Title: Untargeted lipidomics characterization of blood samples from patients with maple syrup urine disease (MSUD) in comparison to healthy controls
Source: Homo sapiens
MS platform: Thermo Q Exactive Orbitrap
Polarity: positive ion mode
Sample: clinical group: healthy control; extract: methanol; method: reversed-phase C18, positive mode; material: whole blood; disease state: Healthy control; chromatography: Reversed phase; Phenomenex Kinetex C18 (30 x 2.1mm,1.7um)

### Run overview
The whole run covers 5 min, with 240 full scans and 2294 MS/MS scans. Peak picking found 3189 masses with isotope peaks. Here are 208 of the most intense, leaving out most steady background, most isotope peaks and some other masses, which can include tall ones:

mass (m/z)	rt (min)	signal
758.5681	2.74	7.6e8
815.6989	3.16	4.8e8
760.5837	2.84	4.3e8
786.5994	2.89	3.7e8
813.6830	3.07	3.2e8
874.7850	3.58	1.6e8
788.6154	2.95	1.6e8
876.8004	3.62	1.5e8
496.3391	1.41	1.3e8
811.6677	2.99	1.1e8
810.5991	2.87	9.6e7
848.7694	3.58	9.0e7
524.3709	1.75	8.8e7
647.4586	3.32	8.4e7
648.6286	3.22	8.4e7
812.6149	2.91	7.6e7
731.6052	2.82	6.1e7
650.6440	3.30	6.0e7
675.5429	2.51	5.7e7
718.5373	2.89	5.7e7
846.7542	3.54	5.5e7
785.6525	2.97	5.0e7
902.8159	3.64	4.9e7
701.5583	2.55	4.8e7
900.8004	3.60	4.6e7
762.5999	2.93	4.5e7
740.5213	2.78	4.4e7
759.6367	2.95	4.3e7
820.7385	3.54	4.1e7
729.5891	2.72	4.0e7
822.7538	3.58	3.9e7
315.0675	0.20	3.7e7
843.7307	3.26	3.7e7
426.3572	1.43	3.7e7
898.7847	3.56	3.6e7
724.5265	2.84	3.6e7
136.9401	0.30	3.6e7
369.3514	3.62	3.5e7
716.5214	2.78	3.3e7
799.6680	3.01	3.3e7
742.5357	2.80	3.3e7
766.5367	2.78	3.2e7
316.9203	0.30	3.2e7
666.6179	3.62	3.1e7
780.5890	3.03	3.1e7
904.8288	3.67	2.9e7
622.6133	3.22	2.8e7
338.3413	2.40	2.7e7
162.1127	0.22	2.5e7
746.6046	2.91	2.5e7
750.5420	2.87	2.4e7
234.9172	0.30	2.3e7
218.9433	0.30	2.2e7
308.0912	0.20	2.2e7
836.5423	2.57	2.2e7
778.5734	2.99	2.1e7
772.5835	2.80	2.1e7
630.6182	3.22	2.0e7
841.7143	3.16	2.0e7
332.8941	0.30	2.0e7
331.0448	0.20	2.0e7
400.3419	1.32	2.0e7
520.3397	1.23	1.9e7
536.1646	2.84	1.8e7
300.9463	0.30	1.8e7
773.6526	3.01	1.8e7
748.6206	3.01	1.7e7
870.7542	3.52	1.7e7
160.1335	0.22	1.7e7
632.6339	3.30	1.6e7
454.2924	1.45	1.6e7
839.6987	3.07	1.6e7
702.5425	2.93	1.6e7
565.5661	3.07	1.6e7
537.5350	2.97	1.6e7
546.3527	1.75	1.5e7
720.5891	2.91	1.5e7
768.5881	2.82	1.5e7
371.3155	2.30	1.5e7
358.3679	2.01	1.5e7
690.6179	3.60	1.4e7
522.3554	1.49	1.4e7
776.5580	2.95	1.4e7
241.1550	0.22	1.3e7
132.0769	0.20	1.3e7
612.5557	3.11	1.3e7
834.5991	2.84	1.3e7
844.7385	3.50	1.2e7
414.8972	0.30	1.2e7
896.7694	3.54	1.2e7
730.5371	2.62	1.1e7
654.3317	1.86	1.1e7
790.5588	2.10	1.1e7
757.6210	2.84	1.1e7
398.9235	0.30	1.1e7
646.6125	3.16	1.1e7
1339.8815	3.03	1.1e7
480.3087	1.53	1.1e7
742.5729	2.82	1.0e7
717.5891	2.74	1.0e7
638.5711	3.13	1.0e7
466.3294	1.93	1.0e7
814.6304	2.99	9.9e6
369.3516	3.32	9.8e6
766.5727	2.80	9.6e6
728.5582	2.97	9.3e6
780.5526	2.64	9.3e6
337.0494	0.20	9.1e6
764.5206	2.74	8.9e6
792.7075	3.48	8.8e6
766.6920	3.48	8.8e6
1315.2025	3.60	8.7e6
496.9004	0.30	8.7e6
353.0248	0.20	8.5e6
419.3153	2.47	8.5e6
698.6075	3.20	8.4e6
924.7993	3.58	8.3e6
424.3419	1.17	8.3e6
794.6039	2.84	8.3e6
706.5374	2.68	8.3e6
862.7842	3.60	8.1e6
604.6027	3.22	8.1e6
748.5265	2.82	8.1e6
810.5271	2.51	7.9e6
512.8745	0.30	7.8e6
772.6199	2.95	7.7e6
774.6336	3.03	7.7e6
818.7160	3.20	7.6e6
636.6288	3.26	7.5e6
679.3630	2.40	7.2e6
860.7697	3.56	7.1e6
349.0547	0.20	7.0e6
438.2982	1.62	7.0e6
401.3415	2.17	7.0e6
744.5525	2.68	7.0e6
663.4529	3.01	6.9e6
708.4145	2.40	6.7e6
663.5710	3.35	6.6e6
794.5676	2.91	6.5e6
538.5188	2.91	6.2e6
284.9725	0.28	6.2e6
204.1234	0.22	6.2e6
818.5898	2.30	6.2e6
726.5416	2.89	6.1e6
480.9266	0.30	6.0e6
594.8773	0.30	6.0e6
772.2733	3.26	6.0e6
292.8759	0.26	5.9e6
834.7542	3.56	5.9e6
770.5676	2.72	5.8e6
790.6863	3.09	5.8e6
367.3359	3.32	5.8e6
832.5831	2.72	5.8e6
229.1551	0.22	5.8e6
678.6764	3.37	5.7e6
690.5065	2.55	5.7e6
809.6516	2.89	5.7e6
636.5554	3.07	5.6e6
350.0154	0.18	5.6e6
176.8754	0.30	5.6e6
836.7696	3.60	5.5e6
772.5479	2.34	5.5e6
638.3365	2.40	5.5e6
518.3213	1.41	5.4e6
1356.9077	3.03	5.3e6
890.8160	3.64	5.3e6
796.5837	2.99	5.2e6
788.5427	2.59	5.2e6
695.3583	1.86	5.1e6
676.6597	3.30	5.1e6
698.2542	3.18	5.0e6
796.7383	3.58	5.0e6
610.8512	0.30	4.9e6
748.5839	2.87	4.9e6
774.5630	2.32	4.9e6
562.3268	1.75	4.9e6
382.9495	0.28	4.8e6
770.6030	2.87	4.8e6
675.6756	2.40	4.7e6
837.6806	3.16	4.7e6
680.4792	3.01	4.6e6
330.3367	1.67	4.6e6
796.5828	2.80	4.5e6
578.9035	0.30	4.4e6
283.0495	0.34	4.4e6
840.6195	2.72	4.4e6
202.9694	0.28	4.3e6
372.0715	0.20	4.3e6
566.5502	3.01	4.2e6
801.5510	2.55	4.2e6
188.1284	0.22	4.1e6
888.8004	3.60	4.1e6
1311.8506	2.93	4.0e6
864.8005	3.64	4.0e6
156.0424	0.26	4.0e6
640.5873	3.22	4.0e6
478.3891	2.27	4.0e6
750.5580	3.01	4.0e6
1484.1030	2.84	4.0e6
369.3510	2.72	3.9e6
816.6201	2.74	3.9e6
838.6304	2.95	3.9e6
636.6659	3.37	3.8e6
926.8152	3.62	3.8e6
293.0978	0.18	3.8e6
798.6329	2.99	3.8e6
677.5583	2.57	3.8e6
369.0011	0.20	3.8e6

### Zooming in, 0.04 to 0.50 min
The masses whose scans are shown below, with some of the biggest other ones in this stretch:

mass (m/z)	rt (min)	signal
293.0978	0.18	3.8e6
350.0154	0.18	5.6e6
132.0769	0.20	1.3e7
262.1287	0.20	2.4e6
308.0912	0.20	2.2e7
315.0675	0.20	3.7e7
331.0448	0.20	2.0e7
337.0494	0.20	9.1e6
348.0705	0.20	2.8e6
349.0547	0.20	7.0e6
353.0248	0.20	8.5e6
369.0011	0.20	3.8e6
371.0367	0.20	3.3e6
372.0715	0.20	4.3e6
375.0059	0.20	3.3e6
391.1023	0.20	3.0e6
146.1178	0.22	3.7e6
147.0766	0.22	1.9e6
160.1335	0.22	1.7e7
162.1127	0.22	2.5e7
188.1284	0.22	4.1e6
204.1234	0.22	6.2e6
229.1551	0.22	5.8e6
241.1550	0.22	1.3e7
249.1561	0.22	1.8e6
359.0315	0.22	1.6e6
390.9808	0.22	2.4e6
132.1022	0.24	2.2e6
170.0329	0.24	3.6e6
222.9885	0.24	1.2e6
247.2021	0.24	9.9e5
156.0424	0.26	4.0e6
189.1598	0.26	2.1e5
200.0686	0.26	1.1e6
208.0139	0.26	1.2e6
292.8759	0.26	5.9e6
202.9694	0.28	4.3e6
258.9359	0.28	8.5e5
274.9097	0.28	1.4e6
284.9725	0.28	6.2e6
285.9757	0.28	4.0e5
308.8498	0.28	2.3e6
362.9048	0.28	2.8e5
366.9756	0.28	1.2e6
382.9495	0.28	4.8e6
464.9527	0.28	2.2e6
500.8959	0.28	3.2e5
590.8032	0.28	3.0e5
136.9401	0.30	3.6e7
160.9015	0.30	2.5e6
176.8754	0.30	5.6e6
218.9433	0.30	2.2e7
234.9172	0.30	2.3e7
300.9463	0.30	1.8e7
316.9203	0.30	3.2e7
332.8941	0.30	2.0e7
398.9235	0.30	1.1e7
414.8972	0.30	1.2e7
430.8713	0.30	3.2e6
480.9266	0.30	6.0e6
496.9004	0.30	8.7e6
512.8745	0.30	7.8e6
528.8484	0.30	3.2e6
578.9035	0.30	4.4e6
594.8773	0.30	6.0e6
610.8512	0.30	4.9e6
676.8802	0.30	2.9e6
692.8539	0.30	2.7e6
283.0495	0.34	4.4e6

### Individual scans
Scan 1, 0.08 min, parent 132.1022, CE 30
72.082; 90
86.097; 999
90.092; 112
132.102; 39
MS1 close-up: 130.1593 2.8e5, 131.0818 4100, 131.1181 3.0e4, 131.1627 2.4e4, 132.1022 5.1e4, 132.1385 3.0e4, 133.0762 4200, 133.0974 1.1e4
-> Ion C6H14NO2+, likely [M+H]+ of C6H13NO2; structure open.
Annotated peaks: m/z 72.082 C4H10N+ (C2H4O2 lost); m/z 86.097 C5H12N+ (CH2O2 lost); m/z 90.092 C4H12NO+ (C2H2O lost); m/z 132.102 C6H14NO2+ precursor
Structure candidates for C6H13NO2 [M+H]+, most likely first: Leucine, CC(C)CC(N)C(=O)O (0.27); Isoleucine, CCC(C)C(N)C(=O)O (0.15); something else (0.58)

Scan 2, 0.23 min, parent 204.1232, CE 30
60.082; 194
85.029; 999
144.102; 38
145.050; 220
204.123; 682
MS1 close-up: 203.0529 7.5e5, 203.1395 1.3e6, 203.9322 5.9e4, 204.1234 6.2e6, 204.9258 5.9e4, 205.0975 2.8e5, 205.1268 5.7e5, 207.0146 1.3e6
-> Ion formula C9H18NO4+; adduct and structure open.
Annotated peaks: m/z 60.082 C3H10N+; m/z 85.029 C4H5O2+; m/z 145.050 C6H9O4+ (C3H9N lost); m/z 204.123 C9H18NO4+ precursor

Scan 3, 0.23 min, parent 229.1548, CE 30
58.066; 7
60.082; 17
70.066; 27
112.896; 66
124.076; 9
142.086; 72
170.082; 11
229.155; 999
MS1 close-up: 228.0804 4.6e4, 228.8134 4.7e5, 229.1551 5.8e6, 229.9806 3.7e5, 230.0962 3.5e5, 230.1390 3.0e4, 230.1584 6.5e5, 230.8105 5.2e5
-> Tentatively Tmap, CC(C(=O)N1CCCC1C(=O)[O-])[N+](C)(C)C (C11H21N2O3, [M]+).
Annotated peaks: m/z 58.066 C3H8N+; m/z 60.082 C3H10N+; m/z 70.066 C4H8N+; m/z 124.076 C7H10NO+; m/z 142.086 C7H12NO2+ (C4H9NO lost); m/z 170.082 C8H12NO3+ (C3H9N lost); m/z 229.155 C11H21N2O3+ precursor
Structure candidates for C11H20N2O3 [M]+, most likely first: Tmap, CC(C(=O)N1CCCC1C(=O)[O-])[N+](C)(C)C (0.67); something else (0.33)

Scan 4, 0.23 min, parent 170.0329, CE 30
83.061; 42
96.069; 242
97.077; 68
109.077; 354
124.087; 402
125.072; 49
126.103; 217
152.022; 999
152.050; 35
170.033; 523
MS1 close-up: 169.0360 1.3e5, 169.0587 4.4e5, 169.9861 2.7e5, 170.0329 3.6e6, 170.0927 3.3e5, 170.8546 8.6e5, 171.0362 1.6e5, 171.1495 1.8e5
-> Best ion formula, uncertain: C4H9KN3O2+. Another ion of the same compound would help confirm this.

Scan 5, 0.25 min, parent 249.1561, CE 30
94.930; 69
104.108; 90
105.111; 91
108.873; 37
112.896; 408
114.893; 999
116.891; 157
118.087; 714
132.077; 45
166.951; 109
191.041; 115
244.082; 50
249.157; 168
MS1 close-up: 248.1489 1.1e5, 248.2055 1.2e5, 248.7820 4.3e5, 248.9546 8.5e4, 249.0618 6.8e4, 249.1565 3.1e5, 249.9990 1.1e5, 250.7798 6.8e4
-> No confident formula. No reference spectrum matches. The spectrum may be mixed.

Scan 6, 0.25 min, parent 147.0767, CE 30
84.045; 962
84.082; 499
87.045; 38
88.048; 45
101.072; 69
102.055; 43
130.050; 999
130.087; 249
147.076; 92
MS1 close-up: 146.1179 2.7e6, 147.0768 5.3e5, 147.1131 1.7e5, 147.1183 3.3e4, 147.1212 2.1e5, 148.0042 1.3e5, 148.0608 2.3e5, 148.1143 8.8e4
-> C5H10N2O3, seen as [M+H]+. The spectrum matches Glutamine, NC(=O)CCC(N)C(=O)O (MSI level 2).
Annotated peaks: m/z 84.045 C4H6NO+ (CH5NO2 lost); m/z 101.072 C4H9N2O+ (CH2O2 lost); m/z 102.055 C4H8NO2+ (CH3NO lost); m/z 130.050 C5H8NO3+ (NH3 lost); m/z 147.076 C5H11N2O3+ precursor

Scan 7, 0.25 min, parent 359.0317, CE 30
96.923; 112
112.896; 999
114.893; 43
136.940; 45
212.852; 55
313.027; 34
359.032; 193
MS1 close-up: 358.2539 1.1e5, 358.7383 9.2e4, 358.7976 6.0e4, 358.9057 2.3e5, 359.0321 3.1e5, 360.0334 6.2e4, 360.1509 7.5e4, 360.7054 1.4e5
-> Likely inorganic or metal-containing ion. The spectrum may be mixed.

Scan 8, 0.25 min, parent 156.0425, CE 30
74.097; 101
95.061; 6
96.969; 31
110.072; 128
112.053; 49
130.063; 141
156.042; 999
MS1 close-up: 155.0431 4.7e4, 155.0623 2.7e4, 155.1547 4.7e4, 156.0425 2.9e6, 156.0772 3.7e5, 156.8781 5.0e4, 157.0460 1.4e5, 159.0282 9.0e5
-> Neutral losses: CO2 to 112.053, C3H9N to 96.969. No confident formula. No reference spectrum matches.

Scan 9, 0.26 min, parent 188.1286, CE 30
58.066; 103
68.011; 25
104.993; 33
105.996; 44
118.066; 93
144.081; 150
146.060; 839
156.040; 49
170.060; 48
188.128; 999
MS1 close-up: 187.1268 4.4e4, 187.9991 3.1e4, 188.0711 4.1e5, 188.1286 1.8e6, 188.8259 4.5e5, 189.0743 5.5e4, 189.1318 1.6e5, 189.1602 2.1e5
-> Best ion formula, uncertain: C9H18NO3+. The call may need more than this one scan.

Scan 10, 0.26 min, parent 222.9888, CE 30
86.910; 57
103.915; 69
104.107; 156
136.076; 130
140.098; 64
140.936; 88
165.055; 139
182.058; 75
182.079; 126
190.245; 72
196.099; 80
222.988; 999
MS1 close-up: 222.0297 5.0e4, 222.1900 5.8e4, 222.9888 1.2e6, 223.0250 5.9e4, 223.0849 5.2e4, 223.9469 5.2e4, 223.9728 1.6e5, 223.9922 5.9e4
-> Likely inorganic or metal-containing ion. This scan alone may not settle the call.

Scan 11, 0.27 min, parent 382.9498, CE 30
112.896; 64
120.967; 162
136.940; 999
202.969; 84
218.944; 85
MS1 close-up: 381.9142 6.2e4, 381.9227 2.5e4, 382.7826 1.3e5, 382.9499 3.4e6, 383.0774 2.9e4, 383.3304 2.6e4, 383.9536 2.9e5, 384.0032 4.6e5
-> Likely inorganic or metal-containing ion.

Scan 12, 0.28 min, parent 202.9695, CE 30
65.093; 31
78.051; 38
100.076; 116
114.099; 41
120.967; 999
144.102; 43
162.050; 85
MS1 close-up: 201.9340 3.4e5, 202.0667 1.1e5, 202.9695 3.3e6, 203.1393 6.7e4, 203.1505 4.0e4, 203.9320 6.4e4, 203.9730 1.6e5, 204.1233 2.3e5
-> Probably not a sample metabolite as such: salt cluster ion, C4H6O4Na2K+.

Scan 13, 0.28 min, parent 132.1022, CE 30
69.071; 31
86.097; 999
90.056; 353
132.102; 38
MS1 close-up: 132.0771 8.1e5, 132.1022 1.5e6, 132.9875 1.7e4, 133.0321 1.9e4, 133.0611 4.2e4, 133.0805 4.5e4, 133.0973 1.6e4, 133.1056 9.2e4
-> [M+H]+ of C6H13NO2; a weak lead is Leucine, CC(C)CC(N)C(=O)O or something close to it. Class: Carboxylic acids and derivatives.
Annotated peaks: m/z 86.097 C5H12N+ (CH2O2 lost); m/z 90.056 C3H8NO2+ (C3H6 lost); m/z 132.102 C6H14NO2+ precursor

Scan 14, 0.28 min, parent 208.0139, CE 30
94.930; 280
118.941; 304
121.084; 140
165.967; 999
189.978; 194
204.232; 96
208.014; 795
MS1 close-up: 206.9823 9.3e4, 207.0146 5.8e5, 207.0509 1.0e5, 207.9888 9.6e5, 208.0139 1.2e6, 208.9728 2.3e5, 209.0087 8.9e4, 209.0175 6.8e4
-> Likely inorganic or metal-containing ion.

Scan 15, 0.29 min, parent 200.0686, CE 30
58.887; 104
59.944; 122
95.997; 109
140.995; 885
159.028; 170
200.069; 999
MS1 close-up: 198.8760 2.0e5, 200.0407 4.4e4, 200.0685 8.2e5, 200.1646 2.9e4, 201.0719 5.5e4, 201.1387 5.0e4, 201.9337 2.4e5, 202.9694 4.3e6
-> Best ion formula, uncertain: C7H15KNO3+. Another ion of the same compound would help confirm this.

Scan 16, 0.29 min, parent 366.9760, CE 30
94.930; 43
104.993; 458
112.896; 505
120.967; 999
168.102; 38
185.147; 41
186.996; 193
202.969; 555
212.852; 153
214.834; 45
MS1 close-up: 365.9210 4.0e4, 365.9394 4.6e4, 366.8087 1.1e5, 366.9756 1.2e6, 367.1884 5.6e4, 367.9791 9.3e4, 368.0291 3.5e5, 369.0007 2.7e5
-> Probably not a sample metabolite as such: salt cluster ion, C6H12O10PNa4+.

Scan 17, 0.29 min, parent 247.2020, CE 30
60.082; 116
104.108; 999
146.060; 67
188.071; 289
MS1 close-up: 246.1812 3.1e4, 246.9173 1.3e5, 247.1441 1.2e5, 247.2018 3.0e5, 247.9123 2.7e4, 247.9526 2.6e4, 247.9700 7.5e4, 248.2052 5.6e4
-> Formula candidates: C12H27N2O3+ 0.20. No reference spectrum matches.

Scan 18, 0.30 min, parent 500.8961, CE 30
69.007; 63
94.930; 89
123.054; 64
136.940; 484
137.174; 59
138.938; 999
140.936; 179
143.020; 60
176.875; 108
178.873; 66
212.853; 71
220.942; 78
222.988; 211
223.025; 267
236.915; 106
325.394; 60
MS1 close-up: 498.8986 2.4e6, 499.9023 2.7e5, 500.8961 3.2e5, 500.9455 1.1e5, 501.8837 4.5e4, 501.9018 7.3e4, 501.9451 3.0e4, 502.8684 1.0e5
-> Likely inorganic or metal-containing ion.

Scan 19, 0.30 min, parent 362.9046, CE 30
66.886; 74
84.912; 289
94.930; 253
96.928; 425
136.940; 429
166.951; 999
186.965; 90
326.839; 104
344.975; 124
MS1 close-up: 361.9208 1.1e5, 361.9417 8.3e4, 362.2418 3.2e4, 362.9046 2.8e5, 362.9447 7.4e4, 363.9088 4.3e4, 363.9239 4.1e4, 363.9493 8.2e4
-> Likely inorganic or metal-containing ion.

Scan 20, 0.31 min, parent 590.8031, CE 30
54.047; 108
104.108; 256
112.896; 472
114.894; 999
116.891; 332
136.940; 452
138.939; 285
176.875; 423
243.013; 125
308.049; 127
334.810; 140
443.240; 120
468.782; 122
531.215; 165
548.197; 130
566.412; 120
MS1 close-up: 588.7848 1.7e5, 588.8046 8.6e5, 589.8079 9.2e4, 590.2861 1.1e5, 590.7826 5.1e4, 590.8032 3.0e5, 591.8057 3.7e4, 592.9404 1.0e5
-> Likely inorganic or metal-containing ion.

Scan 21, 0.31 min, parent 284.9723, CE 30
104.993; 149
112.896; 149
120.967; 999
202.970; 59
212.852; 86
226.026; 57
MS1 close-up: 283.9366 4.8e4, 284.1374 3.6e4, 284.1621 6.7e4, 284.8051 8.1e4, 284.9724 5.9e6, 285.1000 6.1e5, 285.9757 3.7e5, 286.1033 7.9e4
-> Likely inorganic or metal-containing ion.

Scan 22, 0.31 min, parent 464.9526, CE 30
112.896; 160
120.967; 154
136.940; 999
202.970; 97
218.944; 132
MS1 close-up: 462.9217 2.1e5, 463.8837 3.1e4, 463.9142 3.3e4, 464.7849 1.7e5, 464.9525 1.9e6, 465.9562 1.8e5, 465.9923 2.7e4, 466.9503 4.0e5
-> Likely inorganic or metal-containing ion.

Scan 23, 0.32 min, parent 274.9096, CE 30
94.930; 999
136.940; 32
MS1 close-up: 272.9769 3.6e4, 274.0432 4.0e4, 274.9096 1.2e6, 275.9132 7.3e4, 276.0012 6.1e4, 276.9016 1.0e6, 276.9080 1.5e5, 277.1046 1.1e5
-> Likely inorganic or metal-containing ion.

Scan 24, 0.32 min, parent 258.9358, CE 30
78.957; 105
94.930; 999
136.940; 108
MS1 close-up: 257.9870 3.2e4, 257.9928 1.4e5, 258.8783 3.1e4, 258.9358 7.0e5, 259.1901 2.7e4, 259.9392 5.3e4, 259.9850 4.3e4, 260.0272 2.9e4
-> Probably not a sample metabolite as such: salt cluster ion, C4H7O5Na2K2+.

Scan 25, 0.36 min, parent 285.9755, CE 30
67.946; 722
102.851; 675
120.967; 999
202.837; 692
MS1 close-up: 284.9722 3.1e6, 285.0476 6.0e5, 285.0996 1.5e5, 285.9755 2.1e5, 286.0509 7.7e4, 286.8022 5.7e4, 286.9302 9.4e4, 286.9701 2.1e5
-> Likely inorganic or metal-containing ion.

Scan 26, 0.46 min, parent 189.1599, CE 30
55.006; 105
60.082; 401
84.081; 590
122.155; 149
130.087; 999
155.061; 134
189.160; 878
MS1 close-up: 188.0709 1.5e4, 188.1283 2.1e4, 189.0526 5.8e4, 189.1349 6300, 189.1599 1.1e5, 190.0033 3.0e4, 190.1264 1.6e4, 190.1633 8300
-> Ion formula C9H21N2O2+; adduct and structure open. Class: Carboxylic acids and derivatives.
Annotated peaks: m/z 60.082 C3H10N+; m/z 84.081 C5H10N+; m/z 130.087 C6H12NO2+ (C3H9N lost); m/z 189.160 C9H21N2O2+ precursor

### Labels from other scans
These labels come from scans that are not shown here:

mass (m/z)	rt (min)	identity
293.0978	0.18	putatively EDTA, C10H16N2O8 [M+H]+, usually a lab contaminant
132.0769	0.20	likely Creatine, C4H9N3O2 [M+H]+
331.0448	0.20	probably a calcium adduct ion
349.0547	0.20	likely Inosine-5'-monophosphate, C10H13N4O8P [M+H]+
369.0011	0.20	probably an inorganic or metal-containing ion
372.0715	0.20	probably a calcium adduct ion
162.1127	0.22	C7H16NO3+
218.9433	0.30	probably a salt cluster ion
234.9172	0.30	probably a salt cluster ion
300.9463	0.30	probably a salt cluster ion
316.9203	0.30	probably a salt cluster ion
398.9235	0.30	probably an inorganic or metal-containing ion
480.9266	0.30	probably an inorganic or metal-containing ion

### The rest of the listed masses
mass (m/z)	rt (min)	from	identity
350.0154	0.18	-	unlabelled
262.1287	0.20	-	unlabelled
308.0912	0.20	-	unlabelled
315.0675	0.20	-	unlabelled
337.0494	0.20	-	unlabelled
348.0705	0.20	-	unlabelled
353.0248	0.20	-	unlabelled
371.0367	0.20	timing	probably [M+Na]+ of the molecule that gives 349.0547 (likely Inosine-5'-monophosphate)
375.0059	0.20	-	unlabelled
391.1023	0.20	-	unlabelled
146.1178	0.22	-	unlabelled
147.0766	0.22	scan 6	putatively Glutamine, C5H10N2O3 [M+H]+
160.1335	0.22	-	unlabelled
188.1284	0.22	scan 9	tentatively C9H18NO3+
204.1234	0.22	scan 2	C9H18NO4+
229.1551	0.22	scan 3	tentatively Tmap, C11H21N2O3 [M]+
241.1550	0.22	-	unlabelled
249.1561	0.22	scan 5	unlabelled
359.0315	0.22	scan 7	probably an inorganic or metal-containing ion
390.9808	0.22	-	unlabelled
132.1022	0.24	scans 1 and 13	tentatively Leucine or an isomer, C6H13NO2 [M+H]+
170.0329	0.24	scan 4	tentatively C4H9KN3O2+
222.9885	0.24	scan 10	probably an inorganic or metal-containing ion
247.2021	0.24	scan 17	unlabelled
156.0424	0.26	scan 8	unlabelled
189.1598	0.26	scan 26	C9H21N2O2+
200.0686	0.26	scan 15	tentatively C7H15KNO3+
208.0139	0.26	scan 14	probably an inorganic or metal-containing ion
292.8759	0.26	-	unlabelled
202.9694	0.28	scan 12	probably a salt cluster ion
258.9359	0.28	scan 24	probably a salt cluster ion
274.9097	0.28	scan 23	probably an inorganic or metal-containing ion
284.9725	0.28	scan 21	probably an inorganic or metal-containing ion
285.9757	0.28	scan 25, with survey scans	probably an isotope peak of 284.9725
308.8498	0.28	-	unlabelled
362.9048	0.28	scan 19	probably an inorganic or metal-containing ion
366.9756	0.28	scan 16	probably a salt cluster ion
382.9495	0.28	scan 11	probably an inorganic or metal-containing ion
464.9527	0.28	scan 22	probably an inorganic or metal-containing ion
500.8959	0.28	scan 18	probably an inorganic or metal-containing ion
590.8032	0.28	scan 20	probably an inorganic or metal-containing ion
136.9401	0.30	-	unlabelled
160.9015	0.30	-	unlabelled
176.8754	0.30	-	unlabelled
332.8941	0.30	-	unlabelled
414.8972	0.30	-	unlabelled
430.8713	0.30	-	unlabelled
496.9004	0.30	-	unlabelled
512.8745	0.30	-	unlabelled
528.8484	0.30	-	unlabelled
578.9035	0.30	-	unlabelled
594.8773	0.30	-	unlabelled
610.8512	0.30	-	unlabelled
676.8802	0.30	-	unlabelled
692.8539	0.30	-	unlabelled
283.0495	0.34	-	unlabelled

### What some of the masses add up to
- At 0.20 min, 2 masses probably come from one molecule, likely Inosine-5'-monophosphate (C10H13N4O8P): 349.0547 [M+H]+ and 371.0367 [M+Na]+.